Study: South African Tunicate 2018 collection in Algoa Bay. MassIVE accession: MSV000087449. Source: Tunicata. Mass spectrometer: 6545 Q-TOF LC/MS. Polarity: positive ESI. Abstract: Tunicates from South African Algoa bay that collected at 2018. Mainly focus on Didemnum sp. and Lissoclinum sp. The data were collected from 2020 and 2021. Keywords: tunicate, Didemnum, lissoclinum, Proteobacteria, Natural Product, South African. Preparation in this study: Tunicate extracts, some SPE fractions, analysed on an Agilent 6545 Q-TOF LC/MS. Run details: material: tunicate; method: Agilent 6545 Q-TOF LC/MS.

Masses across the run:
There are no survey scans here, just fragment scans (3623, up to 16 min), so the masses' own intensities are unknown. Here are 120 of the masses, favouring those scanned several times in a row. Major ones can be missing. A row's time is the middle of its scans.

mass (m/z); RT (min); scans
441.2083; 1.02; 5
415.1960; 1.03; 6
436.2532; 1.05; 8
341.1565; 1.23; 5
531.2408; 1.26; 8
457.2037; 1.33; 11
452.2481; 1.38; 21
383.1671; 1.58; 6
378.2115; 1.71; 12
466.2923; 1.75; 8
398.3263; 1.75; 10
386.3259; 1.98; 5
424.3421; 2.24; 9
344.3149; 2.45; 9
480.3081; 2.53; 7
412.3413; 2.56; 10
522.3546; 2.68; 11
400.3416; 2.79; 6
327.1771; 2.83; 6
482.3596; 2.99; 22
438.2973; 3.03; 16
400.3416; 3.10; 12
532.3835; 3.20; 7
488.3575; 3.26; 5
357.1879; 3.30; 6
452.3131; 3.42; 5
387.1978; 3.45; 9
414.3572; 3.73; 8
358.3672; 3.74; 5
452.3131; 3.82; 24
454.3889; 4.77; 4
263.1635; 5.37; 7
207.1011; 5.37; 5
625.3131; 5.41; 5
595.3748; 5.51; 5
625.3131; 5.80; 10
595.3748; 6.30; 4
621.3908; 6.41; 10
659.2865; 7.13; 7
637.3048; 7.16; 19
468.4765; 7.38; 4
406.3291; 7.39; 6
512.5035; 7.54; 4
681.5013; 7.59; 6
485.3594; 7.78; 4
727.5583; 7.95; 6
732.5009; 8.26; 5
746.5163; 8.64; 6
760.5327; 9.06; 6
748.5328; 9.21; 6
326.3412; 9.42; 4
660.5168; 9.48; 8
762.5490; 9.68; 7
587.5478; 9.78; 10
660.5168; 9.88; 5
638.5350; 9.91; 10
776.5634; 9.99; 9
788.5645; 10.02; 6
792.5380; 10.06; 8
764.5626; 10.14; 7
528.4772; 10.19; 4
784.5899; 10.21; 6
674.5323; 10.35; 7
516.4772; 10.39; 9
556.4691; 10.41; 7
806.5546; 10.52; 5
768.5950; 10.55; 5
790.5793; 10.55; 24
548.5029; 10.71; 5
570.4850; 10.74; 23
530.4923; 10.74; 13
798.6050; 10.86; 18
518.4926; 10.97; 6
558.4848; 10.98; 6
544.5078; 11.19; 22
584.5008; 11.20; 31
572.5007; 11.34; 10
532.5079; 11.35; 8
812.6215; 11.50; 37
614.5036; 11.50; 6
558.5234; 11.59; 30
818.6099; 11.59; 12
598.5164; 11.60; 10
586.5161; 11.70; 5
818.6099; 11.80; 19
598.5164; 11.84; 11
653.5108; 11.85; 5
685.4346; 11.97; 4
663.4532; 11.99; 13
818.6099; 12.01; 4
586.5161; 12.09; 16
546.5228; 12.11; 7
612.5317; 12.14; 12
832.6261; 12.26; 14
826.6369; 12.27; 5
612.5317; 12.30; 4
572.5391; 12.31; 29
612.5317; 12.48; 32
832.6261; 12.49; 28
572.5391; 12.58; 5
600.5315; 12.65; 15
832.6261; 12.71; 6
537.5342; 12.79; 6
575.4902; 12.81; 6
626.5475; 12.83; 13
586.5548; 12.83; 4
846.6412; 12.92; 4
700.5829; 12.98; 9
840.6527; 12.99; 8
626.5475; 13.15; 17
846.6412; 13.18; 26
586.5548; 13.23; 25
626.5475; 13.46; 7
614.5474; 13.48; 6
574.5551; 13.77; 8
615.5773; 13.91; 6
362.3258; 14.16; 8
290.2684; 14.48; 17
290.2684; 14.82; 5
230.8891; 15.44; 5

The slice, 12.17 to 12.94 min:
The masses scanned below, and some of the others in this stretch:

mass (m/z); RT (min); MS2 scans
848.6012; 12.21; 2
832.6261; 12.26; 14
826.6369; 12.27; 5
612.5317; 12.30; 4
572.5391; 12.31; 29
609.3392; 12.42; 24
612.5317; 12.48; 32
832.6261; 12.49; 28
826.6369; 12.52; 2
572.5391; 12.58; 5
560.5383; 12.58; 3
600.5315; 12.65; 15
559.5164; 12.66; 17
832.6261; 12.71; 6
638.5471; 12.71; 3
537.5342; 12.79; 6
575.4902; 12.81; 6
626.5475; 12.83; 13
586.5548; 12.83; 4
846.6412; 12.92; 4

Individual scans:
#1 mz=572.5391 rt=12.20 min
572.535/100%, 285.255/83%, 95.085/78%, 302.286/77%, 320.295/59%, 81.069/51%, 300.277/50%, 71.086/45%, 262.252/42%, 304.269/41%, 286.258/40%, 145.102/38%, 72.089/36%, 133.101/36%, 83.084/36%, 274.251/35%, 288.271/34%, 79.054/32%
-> Small ions: 133.101 C10H13+, 95.085 C7H11+, 81.069 C6H9+, 79.054 C6H7+, 71.086 C5H11+.

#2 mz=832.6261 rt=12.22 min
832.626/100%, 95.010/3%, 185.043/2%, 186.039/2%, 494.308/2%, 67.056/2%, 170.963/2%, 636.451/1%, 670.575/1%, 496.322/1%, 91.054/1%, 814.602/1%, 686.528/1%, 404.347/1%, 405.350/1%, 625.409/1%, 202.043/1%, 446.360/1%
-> Probably HexCer 41:3;O3, C47H87NO9, as [M+Na]+. This scan alone may not settle the call. (p = 0.84).
Peak assignments:
91.054 C7H7+
95.010 C3H4NaO2+
185.043 C6H10NaO5+
186.039 C7H8NO5+
494.308 C25H45NNaO7+
496.322 C25H47NNaO7+
832.626 C47H87NNaO9+ precursor

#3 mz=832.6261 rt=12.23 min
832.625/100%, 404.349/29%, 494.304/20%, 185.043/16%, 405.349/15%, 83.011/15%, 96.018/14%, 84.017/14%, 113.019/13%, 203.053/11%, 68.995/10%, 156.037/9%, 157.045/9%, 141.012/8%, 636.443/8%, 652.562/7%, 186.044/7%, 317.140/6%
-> Probably HexCer 41:3;O3, C47H87NO9, as [M+Na]+. This scan alone may not settle the call. (p = 0.84).
Peak assignments:
68.995 CH2NaO2+
83.011 C2H4NaO2+
185.043 C8H9O5+
203.053 C6H12NaO6+
317.140 C18H21O5+
404.349 C24H47NNaO2+
636.443 C34H63NNaO8+
652.562 C41H75NNaO3+
832.625 C47H87NNaO9+ precursor

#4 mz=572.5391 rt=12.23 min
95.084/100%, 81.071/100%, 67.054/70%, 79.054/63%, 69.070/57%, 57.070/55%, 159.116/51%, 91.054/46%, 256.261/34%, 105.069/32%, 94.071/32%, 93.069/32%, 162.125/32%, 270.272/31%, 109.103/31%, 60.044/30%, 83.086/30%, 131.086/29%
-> Best ion formula, uncertain: C38H70NO2+. This scan alone may not settle the call. (p = 0.78).
Peak assignments:
57.070 C4H9+
60.044 C2H6NO+
67.054 C5H7+
69.070 C5H9+
79.054 C6H7+
81.071 C6H9+
83.086 C6H11+
91.054 C7H7+
93.069 C7H9+
131.086 C10H11+
159.116 C12H15+

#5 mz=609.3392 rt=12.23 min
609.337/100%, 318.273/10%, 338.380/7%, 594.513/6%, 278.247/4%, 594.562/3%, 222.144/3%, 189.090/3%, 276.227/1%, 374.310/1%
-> Best ion formula, uncertain: C32H45N6O6+. This scan alone may not settle the call. (p = 0.69).
Peak assignments:
189.090 C12H13O2+
222.144 C8H20N3O4+
276.227 C13H30N3O3+
278.247 C18H32NO+
609.337 C32H45N6O6+ precursor

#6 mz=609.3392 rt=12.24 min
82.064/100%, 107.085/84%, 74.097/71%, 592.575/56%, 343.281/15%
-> Best ion formula, uncertain: C32H45N6O6+. This scan alone may not settle the call. (p = 0.69).
Peak assignments:
74.097 C4H12N+
82.064 C5H8N+
107.085 C8H11+
343.281 C16H35N6O2+

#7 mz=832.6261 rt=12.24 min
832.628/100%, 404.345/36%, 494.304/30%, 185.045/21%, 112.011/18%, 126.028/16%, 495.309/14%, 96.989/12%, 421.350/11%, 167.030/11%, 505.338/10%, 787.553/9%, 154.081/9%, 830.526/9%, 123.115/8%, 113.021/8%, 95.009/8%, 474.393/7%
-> Probably HexCer 41:3;O3, C47H87NO9, as [M+Na]+. This scan alone may not settle the call. (p = 0.84).
Peak assignments:
96.989 C2H2NaO3+
113.021 C3H6NaO3+
185.045 C8H9O5+
404.345 C30H44+•
421.350 C23H49O6+
505.338 C26H49O9+
832.628 C47H87NNaO9+ precursor

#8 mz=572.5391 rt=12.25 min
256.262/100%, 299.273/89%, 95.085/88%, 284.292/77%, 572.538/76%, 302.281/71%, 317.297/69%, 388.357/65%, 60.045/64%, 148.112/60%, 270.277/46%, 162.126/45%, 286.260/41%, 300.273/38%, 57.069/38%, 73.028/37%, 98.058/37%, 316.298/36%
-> Best ion formula, uncertain: C38H70NO2+. This scan alone may not settle the call.

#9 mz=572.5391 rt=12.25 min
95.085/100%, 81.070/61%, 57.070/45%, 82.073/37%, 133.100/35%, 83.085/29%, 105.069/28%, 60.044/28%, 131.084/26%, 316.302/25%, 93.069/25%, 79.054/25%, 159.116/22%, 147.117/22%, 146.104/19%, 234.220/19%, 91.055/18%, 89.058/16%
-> Best ion formula, uncertain: C38H70NO2+. This scan alone may not settle the call. (p = 0.76).
Peak assignments:
57.070 C4H9+
60.044 C2H6NO+
79.054 C6H7+
81.070 C6H9+
83.085 C6H11+
91.055 C7H7+
93.069 C7H9+
95.085 C7H11+
105.069 C8H9+
147.117 C11H15+
159.116 C12H15+

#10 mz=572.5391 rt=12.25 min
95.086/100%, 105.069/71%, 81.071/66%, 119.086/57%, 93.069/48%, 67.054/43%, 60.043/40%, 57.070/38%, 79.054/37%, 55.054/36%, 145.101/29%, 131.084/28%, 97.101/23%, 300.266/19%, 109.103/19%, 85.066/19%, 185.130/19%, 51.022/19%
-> Best ion formula, uncertain: C38H70NO2+. This scan alone may not settle the call. (p = 0.75).
Peak assignments:
51.022 C4H3+
55.054 C4H7+
57.070 C4H9+
60.043 C2H6NO+
67.054 C5H7+
79.054 C6H7+
85.066 C5H9O+
95.086 C7H11+
97.101 C7H13+
105.069 C8H9+
119.086 C9H11+
145.101 C11H13+

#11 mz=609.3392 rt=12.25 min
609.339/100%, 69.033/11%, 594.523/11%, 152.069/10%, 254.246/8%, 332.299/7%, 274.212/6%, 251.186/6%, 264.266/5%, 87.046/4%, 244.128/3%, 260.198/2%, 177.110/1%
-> Best ion formula, uncertain: C32H45N6O6+. This scan alone may not settle the call. (p = 0.69).
Peak assignments:
69.033 C4H5O+
152.069 C6H8N4O+•
274.212 C13H28N3O3+
609.339 C32H45N6O6+ precursor

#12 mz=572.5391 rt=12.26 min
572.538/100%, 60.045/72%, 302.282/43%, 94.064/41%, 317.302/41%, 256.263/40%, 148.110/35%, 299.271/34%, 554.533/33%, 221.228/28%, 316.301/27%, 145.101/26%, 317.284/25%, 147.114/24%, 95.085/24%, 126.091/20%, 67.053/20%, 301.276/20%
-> Best ion formula, uncertain: C38H70NO2+. (p = 0.54).
Peak assignments:
60.045 C2H6NO+
94.064 C6H8N+
95.085 C7H11+
126.091 C7H12NO+
145.101 C11H13+
256.263 C16H34NO+
301.276 C21H35N+•
302.282 C21H36N+
316.301 C22H38N+
317.284 C22H37O+
572.538 C38H70NO2+ precursor

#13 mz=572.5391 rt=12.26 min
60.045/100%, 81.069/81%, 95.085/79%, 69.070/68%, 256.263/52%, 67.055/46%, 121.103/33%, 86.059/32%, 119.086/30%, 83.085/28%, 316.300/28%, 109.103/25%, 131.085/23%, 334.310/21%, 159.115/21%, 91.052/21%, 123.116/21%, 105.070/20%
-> Best ion formula, uncertain: C38H70NO2+. (p = 0.57).
Possible structures for C38H69NO2 [M+H]+ (probability):
N-[(9Z,12Z,15Z)-octadeca-9,12,15-trienoyl]icosanamide, CCC=CCC=CCC=CCCCCCCCC(=O)NC(=O)CCCCCCCCCCCCCCCCCCC, p=20%
none of these, p=80%
Peak assignments:
60.045 C2H6NO+
67.055 C5H7+
69.070 C5H9+
81.069 C6H9+
83.085 C6H11+
86.059 C4H8NO+
95.085 C7H11+
105.070 C8H9+
119.086 C9H11+
123.116 C9H15+
131.085 C10H11+
256.263 C16H34NO+
316.300 C22H38N+
334.310 C22H40NO+

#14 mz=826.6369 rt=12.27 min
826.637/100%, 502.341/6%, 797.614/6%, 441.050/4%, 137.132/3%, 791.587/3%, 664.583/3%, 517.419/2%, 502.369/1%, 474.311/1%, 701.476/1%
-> Best ion formula, uncertain: C45H89NNaO10+.

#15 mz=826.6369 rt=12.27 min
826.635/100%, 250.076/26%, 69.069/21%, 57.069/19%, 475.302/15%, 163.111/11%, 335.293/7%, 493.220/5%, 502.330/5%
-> Small ions: 69.069 C5H9+, 57.069 C4H9+.

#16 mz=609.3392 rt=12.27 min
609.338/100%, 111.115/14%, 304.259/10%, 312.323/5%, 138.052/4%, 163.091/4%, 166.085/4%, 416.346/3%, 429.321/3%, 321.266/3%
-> Best ion formula, uncertain: C32H45N6O6+. This scan alone may not settle the call.

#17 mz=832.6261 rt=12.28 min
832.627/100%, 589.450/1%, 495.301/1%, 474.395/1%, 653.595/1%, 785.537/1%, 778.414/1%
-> Best ion formula, uncertain: C47H87NNaO9+. This scan alone may not settle the call.

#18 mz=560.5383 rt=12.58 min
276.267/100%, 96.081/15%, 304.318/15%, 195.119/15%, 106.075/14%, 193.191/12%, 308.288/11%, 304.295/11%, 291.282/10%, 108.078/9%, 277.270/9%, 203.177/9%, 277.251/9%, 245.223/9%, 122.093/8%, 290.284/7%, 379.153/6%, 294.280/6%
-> Candidate ion formulas, none certain: C37H70NO2+ 0.51; C32H70N3O4+ 0.23. Under C37H70NO2+: peaks explained: 294.280 C19H36NO+, 290.284 C20H36N+, 276.267 C19H34N+, 96.081 C6H10N+.

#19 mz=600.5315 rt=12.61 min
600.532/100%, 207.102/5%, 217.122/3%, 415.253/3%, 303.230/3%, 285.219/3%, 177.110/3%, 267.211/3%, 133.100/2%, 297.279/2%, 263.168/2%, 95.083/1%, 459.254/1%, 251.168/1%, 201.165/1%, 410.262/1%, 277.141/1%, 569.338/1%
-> Unknown.

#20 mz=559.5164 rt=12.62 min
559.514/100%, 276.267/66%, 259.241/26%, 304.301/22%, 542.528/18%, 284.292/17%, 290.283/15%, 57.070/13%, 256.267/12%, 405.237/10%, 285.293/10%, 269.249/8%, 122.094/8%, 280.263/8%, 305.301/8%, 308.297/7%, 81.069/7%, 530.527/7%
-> Ion C34H68N2NaO2+, likely [M+Na]+ of C34H68N2O2; structure open. Another ion of the same compound would help confirm this. (p = 0.92).
Peak assignments:
57.070 C4H9+
122.094 C6H13NNa+
276.267 C17H35NNa+
280.263 C18H34NO+
304.301 C21H38N+
559.514 C34H68N2NaO2+ precursor

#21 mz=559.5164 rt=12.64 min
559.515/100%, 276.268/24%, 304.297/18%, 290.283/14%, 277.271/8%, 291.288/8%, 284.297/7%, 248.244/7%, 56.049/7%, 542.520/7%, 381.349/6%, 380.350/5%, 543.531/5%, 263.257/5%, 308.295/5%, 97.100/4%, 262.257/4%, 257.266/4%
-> Ion C34H68N2NaO2+, likely [M+Na]+ of C34H68N2O2; structure open. Another ion of the same compound would help confirm this. (p = 0.92).
Peak assignments:
56.049 C3H6N+
276.268 C19H34N+
304.297 C19H39NNa+
308.295 C20H38NO+
380.350 C22H47NNaO2+
381.349 C23H45N2O2+
559.515 C34H68N2NaO2+ precursor

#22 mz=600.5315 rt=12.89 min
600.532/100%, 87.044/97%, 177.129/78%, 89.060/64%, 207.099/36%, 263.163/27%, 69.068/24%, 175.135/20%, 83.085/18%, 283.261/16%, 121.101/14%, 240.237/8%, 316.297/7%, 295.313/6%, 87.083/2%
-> Small ions: 121.101 C9H13+, 89.060 C4H9O2+, 87.044 C4H7O2+, 83.085 C6H11+.

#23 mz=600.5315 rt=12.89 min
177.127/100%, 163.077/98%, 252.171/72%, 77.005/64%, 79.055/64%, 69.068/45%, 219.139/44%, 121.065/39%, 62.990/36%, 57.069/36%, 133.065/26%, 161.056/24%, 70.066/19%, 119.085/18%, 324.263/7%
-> Small ions: 121.065 C8H9O+, 119.085 C9H11+, 79.055 C6H7+, 70.066 C4H8N+.

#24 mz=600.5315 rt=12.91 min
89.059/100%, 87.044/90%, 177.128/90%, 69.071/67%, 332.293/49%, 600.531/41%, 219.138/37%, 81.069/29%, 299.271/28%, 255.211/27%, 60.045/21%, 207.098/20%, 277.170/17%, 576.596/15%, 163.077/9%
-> Small ions: 89.059 C4H9O2+, 87.044 C4H7O2+, 60.045 C2H6NO+.

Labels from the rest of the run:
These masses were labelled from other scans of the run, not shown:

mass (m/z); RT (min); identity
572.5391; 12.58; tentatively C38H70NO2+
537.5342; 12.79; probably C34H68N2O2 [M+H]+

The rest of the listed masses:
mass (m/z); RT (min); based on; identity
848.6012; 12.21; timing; probably [M+K]+ of the molecule that gives 832.6261 (likely HexCer 41:3;O3)
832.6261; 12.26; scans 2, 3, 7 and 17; likely HexCer 41:3;O3, C47H87NO9 [M+Na]+
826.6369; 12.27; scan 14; tentatively C45H89NNaO10+
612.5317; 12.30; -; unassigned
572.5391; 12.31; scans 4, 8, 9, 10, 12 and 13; tentatively C38H70NO2+
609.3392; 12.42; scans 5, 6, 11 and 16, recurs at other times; tentatively C32H45N6O6+ (perhaps background, or a peak's tail)
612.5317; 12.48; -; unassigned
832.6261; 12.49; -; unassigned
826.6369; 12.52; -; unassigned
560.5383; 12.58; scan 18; unassigned
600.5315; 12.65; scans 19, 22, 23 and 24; unassigned
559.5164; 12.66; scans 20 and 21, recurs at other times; probably C34H68N2O2 [M+Na]+ (perhaps background, or a peak's tail)
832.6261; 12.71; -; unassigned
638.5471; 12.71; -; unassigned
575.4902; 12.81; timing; probably [M+K]+ of the molecule that gives 537.5342 (C34H68N2O2)
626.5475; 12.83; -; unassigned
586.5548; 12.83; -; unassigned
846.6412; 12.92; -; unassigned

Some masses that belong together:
- At 12.26 min, 2 masses probably come from one molecule, likely HexCer 41:3;O3 (C47H87NO9): 832.6261 [M+Na]+ and 848.6012 [M+K]+.
- At 12.79 min, 2 masses probably come from one molecule, C34H68N2O2: 537.5342 [M+H]+ and 575.4902 [M+K]+.